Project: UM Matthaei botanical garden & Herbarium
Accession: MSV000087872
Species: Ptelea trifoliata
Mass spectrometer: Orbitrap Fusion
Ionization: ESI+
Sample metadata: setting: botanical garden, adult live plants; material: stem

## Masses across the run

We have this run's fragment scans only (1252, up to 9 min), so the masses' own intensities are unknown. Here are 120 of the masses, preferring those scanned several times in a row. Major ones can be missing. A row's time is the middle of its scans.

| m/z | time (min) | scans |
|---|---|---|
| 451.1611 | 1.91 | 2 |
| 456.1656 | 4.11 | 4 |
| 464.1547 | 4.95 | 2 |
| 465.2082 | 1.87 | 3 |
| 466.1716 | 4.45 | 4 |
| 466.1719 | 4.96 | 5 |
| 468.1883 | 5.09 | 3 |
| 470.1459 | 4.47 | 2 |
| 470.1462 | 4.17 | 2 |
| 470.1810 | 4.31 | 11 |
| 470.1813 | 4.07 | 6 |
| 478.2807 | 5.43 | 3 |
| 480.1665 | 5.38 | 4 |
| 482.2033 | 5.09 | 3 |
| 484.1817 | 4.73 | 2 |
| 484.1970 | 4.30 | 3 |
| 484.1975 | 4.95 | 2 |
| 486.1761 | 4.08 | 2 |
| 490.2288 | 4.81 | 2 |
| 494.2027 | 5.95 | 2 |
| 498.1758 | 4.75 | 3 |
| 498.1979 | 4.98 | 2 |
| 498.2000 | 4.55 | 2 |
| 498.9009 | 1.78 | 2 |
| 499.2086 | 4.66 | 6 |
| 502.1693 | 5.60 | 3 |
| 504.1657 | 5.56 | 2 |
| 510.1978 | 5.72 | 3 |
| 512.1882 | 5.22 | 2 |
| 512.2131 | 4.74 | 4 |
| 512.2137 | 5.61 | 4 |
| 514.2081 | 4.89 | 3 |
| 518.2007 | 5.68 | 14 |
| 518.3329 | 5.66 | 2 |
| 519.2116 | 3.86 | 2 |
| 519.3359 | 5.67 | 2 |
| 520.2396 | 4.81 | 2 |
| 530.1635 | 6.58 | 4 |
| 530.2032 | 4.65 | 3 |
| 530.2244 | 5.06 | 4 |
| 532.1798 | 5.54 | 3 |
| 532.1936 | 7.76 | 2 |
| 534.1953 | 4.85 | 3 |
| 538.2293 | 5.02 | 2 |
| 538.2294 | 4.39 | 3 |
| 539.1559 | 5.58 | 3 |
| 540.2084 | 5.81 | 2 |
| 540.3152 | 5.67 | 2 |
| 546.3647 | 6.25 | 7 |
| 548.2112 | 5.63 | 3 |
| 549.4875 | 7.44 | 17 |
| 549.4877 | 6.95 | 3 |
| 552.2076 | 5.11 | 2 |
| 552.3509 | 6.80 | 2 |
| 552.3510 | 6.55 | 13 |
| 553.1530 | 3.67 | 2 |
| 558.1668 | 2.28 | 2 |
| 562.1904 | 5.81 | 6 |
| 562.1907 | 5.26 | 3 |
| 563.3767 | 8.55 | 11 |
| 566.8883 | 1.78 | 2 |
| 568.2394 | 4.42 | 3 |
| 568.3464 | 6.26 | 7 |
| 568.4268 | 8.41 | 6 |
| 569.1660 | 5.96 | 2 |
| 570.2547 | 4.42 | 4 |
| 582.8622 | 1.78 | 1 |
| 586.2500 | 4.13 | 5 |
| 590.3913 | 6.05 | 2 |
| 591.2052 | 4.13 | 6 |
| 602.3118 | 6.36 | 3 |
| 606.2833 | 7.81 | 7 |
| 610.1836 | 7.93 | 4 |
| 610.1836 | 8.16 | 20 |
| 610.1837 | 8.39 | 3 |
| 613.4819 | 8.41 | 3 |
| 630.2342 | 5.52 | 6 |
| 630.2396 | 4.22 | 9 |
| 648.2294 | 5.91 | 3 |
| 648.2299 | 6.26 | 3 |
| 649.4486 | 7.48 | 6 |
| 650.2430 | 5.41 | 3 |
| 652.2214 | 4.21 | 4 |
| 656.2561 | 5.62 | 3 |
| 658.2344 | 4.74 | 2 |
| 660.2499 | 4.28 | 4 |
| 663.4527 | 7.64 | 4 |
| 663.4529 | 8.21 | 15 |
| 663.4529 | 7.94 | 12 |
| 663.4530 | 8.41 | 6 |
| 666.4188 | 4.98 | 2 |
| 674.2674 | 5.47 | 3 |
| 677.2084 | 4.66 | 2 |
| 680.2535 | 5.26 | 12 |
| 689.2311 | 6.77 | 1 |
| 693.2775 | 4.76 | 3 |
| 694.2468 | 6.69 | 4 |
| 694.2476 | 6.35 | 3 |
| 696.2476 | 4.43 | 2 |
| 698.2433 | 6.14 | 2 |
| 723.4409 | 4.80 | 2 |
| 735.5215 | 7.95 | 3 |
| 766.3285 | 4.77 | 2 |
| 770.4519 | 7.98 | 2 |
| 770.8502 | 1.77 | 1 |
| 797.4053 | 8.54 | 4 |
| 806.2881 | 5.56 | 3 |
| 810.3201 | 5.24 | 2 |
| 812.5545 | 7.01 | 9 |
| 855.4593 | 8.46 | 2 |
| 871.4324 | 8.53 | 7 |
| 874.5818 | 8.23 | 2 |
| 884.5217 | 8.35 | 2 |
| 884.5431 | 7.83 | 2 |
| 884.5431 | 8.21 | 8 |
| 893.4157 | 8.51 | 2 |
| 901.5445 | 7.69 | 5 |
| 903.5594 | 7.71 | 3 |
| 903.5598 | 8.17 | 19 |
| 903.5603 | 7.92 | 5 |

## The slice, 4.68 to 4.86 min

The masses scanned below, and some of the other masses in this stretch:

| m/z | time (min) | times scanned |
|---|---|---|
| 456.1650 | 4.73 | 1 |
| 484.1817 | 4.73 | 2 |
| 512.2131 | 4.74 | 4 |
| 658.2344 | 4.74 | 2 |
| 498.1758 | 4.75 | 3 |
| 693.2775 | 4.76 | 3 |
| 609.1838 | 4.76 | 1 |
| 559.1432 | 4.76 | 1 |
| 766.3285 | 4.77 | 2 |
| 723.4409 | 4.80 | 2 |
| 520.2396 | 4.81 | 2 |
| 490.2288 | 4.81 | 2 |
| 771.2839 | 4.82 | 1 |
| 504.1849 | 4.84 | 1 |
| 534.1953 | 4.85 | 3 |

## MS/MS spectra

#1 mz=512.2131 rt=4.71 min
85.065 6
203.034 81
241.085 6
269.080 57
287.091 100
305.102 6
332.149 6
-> Ion C24H34NO11+, likely [M+NH4]+ of C24H30O11; structure open. Estimated probability 0.77. Class: Coumarins and derivatives.
Peak assignments:
  m/z 332.149 C18H22NO5+
  m/z 305.102 C16H17O6+
  m/z 287.091 C16H15O5+
  m/z 269.080 C16H13O4+
  m/z 241.085 C15H13O3+
  m/z 203.034 C11H7O4+
  m/z 85.065 C5H9O+

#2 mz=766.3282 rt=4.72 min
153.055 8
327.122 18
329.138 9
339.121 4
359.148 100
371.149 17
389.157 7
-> Ion C37H52NO16+, likely [M+NH4]+ of C37H48O16; structure open. Estimated probability 0.96.
Peak assignments:
  m/z 371.149 C21H23O6+
  m/z 359.148 C20H23O6+
  m/z 329.138 C19H21O5+
  m/z 327.122 C19H19O5+
  m/z 153.055 C8H9O3+

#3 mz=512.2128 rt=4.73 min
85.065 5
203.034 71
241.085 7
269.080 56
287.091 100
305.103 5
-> Ion C24H34NO11+, likely [M+NH4]+ of C24H30O11; structure open. Estimated probability 0.77. Class: Coumarins and derivatives.
Peak assignments:
  m/z 305.103 C16H17O6+
  m/z 287.091 C16H15O5+
  m/z 269.080 C16H13O4+
  m/z 241.085 C15H13O3+
  m/z 203.034 C11H7O4+
  m/z 85.065 C5H9O+

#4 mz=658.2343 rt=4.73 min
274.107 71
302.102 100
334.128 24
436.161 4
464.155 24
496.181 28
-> Ion C29H40NO16+, likely [M+H]+ of C29H39NO16; structure open. Estimated probability 0.82. Class: Prenol lipids.
Peak assignments:
  m/z 496.181 C23H30NO11+
  m/z 464.155 C22H26NO10+
  m/z 436.161 C21H26NO9+
  m/z 334.128 C17H20NO6+
  m/z 302.102 C16H16NO5+
  m/z 274.107 C15H16NO4+

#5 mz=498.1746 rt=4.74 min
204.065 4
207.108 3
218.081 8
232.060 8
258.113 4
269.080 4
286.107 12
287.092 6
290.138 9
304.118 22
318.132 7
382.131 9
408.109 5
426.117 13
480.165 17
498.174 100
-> Ion C26H28NO9+, likely [M+H]+ of C26H27NO9; structure open. Estimated probability 0.74.
Peak assignments:
  m/z 498.174 precursor
  m/z 480.165 C26H26NO8+ (loss of H2O)
  m/z 426.117 C22H20NO8+ (loss of C4H8O)
  m/z 408.109 C22H18NO7+ (loss of C4H10O2)
  m/z 382.131 C21H20NO6+
  m/z 318.132 C17H20NO5+
  m/z 304.118 C16H18NO5+
  m/z 290.138 C16H20NO4+
  m/z 287.092 C16H15O5+
  m/z 286.107 C16H16NO4+
  m/z 269.080 C16H13O4+
  m/z 258.113 C15H16NO3+
  m/z 232.060 C12H10NO4+
  m/z 218.081 C12H12NO3+
  m/z 204.065 C11H10NO3+

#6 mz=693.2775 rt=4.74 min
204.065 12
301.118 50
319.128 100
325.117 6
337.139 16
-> Ion C35H41N4O11+, likely [M+H]+ of C35H40N4O11; structure open. Estimated probability 0.74. Class: Tetrapyrroles and derivatives.
Candidates for C35H40N4O11 [M+H]+, with the chance of each:
  0.11 COC(=O)C1C(=O)c2c([nH]c(Cc3[nH]c(C=O)c(C)c3CCO)c2C)C1c1[nH]c(C=C2NC(=O)C(C(O)CO)=C2CO)c(C)c1CCC(=O)O (in silico)
  0.89 none of these
Peak assignments:
  m/z 337.139 C16H21N2O6+
  m/z 325.117 C18H17N2O4+
  m/z 319.128 C16H19N2O5+
  m/z 301.118 C16H17N2O4+
  m/z 204.065 C11H10NO3+

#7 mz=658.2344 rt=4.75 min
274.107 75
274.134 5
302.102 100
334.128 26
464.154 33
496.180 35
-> Ion C29H40NO16+, likely [M+H]+ of C29H39NO16; structure open. Estimated probability 0.82. Class: Prenol lipids.
Peak assignments:
  m/z 496.180 C23H30NO11+
  m/z 464.154 C22H26NO10+
  m/z 334.128 C17H20NO6+
  m/z 302.102 C16H16NO5+
  m/z 274.107 C15H16NO4+

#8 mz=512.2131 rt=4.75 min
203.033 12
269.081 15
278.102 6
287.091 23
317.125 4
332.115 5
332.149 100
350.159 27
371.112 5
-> Ion C24H34NO11+, likely [M+H]+ of C24H33NO11; structure open. Estimated probability 0.85.
Peak assignments:
  m/z 350.159 C18H24NO6+
  m/z 332.149 C18H22NO5+
  m/z 332.115 C17H18NO6+
  m/z 317.125 C14H21O8+
  m/z 287.091 C16H15O5+
  m/z 278.102 C14H16NO5+
  m/z 269.081 C16H13O4+

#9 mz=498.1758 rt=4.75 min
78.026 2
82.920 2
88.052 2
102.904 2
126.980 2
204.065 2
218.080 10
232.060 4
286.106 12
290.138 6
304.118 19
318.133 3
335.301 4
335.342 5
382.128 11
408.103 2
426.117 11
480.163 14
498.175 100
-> Ion C26H28NO9+, likely [M+H]+ of C26H27NO9; structure open. Estimated probability 0.73.
Peak assignments:
  m/z 498.175 precursor
  m/z 426.117 C22H20NO8+ (loss of C4H8O)
  m/z 382.128 C21H20NO6+
  m/z 318.133 C17H20NO5+
  m/z 304.118 C16H18NO5+
  m/z 290.138 C16H20NO4+
  m/z 286.106 C13H18O7+•
  m/z 232.060 C12H10NO4+
  m/z 218.080 C12H12NO3+
  m/z 204.065 C11H10NO3+

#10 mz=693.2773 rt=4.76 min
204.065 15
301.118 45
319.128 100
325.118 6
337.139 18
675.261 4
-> Ion C35H41N4O11+, likely [M+H]+ of C35H40N4O11; structure open. Estimated probability 0.74. Class: Tetrapyrroles and derivatives.
Candidates for C35H40N4O11 [M+H]+, with the chance of each:
  0.11 COC(=O)C1C(=O)c2c([nH]c(Cc3[nH]c(C=O)c(C)c3CCO)c2C)C1c1[nH]c(C=C2NC(=O)C(C(O)CO)=C2CO)c(C)c1CCC(=O)O (in silico)
  0.89 none of these
Peak assignments:
  m/z 337.139 C16H21N2O6+
  m/z 325.118 C18H17N2O4+
  m/z 319.128 C16H19N2O5+
  m/z 301.118 C16H17N2O4+
  m/z 204.065 C11H10NO3+

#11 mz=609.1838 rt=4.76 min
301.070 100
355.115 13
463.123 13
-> Tentative composition C28H33O15+. Estimated probability 0.66.
Peak assignments:
  m/z 463.123 C22H23O11+
  m/z 301.070 C16H13O6+

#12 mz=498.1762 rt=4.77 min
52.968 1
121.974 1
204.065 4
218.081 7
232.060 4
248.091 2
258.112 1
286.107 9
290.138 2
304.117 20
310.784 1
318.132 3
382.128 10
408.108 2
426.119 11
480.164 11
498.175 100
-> Composition C26H28NO9+; not identified further. Estimated probability 0.94.
Peak assignments:
  m/z 498.175 precursor
  m/z 480.164 C26H26NO8+ (loss of H2O)
  m/z 426.119 C22H20NO8+ (loss of C4H8O)
  m/z 408.108 C22H18NO7+ (loss of C4H10O2)
  m/z 382.128 C21H20NO6+
  m/z 318.132 C14H22O8+•
  m/z 304.117 C16H18NO5+
  m/z 290.138 C16H20NO4+
  m/z 286.107 C16H16NO4+
  m/z 258.112 C15H16NO3+
  m/z 248.091 C13H14NO4+
  m/z 232.060 C12H10NO4+
  m/z 218.081 C12H12NO3+
  m/z 204.065 C11H10NO3+

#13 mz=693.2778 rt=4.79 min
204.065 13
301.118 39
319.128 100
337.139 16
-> Tentative composition C35H41N4O11+. Estimated probability 0.74. Class: Tetrapyrroles and derivatives.
Peak assignments:
  m/z 337.139 C16H21N2O6+
  m/z 319.128 C16H19N2O5+
  m/z 301.118 C16H17N2O4+
  m/z 204.065 C11H10NO3+

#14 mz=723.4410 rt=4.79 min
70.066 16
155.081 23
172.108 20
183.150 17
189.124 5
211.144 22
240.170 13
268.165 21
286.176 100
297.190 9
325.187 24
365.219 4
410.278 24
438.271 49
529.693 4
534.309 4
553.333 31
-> Ion C34H59N8O9+, likely [M+H]+ of C34H58N8O9; structure open. Estimated probability 0.96. Class: Polypeptides.
Peak assignments:
  m/z 410.278 C20H36N5O4+
  m/z 286.176 C13H24N3O4+
  m/z 268.165 C13H22N3O3+
  m/z 240.170 C12H22N3O2+
  m/z 211.144 C11H19N2O2+
  m/z 189.124 C8H17N2O3+
  m/z 183.150 C10H19N2O+
  m/z 172.108 C7H14N3O2+
  m/z 155.081 C7H11N2O2+
  m/z 70.066 C4H8N+

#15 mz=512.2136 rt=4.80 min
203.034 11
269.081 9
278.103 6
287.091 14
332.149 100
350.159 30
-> Ion C24H34NO11+, likely [M+H]+ of C24H33NO11; structure open. Estimated probability 0.85.
Peak assignments:
  m/z 350.159 C18H24NO6+
  m/z 332.149 C18H22NO5+
  m/z 287.091 C16H15O5+
  m/z 278.103 C14H16NO5+
  m/z 269.081 C16H13O4+
  m/z 203.034 C11H7O4+

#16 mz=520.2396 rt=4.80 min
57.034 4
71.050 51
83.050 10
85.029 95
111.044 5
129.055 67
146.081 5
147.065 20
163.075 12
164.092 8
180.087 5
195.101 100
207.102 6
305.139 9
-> [M+NH4]+ of C23H34O12; a weak lead is C=CCc1cc(OC)c(OC2OC(COC3OC(C)C(O)C(O)C3O)C(O)C(O)C2O)c(OC)c1 or something close to it. Estimated probability 0.52. Class: Organooxygen compounds.
Candidates for C23H34O12 [M+NH4]+, with the chance of each:
  0.38 C=CCc1cc(OC)c(OC2OC(COC3OC(C)C(O)C(O)C3O)C(O)C(O)C2O)c(OC)c1
  0.62 none of these
Peak assignments:
  m/z 207.102 C12H15O3+
  m/z 195.101 C11H15O3+
  m/z 180.087 C6H14NO5+
  m/z 164.092 C6H14NO4+
  m/z 163.075 C10H11O2+
  m/z 147.065 C6H11O4+
  m/z 129.055 C6H9O3+
  m/z 111.044 C6H7O2+
  m/z 85.029 C4H5O2+
  m/z 83.050 C5H7O+
  m/z 71.050 C4H7O+
  m/z 57.034 C3H5O+

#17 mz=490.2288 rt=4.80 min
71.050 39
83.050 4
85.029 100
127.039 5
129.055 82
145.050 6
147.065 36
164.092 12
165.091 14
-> [M+NH4]+ of C22H32O11; a weak lead is Eugenol rutinoside, C=CCc1ccc(OC2OC(COC3OC(C)C(O)C(O)C3O)C(O)C(O)C2O)c(OC)c1 or something close to it. Estimated probability 0.52.
Candidates for C22H32O11 [M+NH4]+, with the chance of each:
  0.35 Eugenol rutinoside, C=CCc1ccc(OC2OC(COC3OC(C)C(O)C(O)C3O)C(O)C(O)C2O)c(OC)c1
  0.65 none of these
Peak assignments:
  m/z 165.091 C10H13O2+
  m/z 164.092 C6H14NO4+
  m/z 147.065 C6H11O4+
  m/z 145.050 C6H9O4+
  m/z 129.055 C6H9O3+
  m/z 127.039 C6H7O3+
  m/z 85.029 C4H5O2+
  m/z 83.050 C5H7O+
  m/z 71.050 C4H7O+

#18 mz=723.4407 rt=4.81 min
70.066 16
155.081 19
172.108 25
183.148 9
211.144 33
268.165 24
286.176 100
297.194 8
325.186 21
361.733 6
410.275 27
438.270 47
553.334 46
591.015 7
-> Ion C34H59N8O9+, likely [M+H]+ of C34H58N8O9; structure open. Estimated probability 0.98. Class: Polypeptides.
Peak assignments:
  m/z 553.334 C26H45N6O7+
  m/z 286.176 C13H24N3O4+
  m/z 268.165 C13H22N3O3+
  m/z 211.144 C11H19N2O2+
  m/z 172.108 C7H14N3O2+
  m/z 155.081 C7H11N2O2+
  m/z 70.066 C4H8N+

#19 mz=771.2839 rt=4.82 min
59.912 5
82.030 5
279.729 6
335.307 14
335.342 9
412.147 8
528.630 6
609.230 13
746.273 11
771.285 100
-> Comes out with scan 2, and together they fit one molecule, C37H48O16, as [M+NH4]+ there and [M+Na]+ here. So this ion is probably C37H48NaO16+.

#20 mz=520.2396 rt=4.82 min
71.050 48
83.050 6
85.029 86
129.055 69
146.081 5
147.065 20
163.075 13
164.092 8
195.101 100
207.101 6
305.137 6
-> [M+NH4]+ of C23H34O12; a weak lead is C=CCc1cc(OC)c(OC2OC(COC3OC(C)C(O)C(O)C3O)C(O)C(O)C2O)c(OC)c1 or something close to it. Estimated probability 0.52. Class: Organooxygen compounds.
Candidates for C23H34O12 [M+NH4]+, with the chance of each:
  0.38 C=CCc1cc(OC)c(OC2OC(COC3OC(C)C(O)C(O)C3O)C(O)C(O)C2O)c(OC)c1
  0.62 none of these
Peak assignments:
  m/z 207.101 C12H15O3+
  m/z 195.101 C11H15O3+
  m/z 164.092 C6H14NO4+
  m/z 163.075 C10H11O2+
  m/z 147.065 C6H11O4+
  m/z 129.055 C6H9O3+
  m/z 85.029 C4H5O2+
  m/z 83.050 C5H7O+
  m/z 71.050 C4H7O+

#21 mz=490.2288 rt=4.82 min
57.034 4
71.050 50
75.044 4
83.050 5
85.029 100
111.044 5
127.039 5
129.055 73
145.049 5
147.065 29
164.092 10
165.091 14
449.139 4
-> [M+NH4]+ of C22H32O11; a weak lead is Eugenol rutinoside, C=CCc1ccc(OC2OC(COC3OC(C)C(O)C(O)C3O)C(O)C(O)C2O)c(OC)c1 or something close to it. Estimated probability 0.52.
Candidates for C22H32O11 [M+NH4]+, with the chance of each:
  0.35 Eugenol rutinoside, C=CCc1ccc(OC2OC(COC3OC(C)C(O)C(O)C3O)C(O)C(O)C2O)c(OC)c1
  0.65 none of these
Peak assignments:
  m/z 165.091 C10H13O2+
  m/z 164.092 C6H14NO4+
  m/z 147.065 C6H11O4+
  m/z 145.049 C6H9O4+
  m/z 129.055 C6H9O3+
  m/z 127.039 C6H7O3+
  m/z 111.044 C6H7O2+
  m/z 85.029 C4H5O2+
  m/z 83.050 C5H7O+
  m/z 75.044 C3H7O2+
  m/z 71.050 C4H7O+
  m/z 57.034 C3H5O+

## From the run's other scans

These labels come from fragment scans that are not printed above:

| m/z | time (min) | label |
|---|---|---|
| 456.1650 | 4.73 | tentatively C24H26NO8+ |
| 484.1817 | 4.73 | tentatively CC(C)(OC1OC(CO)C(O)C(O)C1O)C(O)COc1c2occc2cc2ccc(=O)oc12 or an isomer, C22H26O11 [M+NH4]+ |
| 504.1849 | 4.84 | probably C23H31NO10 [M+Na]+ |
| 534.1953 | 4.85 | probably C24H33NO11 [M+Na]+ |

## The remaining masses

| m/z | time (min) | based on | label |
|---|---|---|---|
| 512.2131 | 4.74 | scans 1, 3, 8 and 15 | probably C24H30O11 [M+NH4]+ |
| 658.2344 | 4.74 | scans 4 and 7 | probably C29H39NO16 [M+H]+ |
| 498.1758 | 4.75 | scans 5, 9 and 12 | probably C26H27NO9 [M+H]+ |
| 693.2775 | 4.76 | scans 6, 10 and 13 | probably C35H40N4O11 [M+H]+ |
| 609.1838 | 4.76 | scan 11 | tentatively C28H33O15+ |
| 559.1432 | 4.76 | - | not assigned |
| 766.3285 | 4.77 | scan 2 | probably C37H48O16 [M+NH4]+ |
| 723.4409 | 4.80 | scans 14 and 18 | probably C34H58N8O9 [M+H]+ |
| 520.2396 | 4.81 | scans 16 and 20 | tentatively C=CCc1cc(OC)c(OC2OC(COC3OC(C)C(O)C(O)C3O)C(O)C(O)C2O)c(OC)c1 or an isomer, C23H34O12 [M+NH4]+ |
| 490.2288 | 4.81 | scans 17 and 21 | tentatively Eugenol rutinoside or an isomer, C22H32O11 [M+NH4]+ |
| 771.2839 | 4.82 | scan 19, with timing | probably [M+Na]+ of the molecule that gives 766.3285 (C37H48O16) |

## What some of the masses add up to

- At 4.77 min, 2 masses probably come from one molecule, C37H48O16: 766.3285 [M+NH4]+ and 771.2839 [M+Na]+.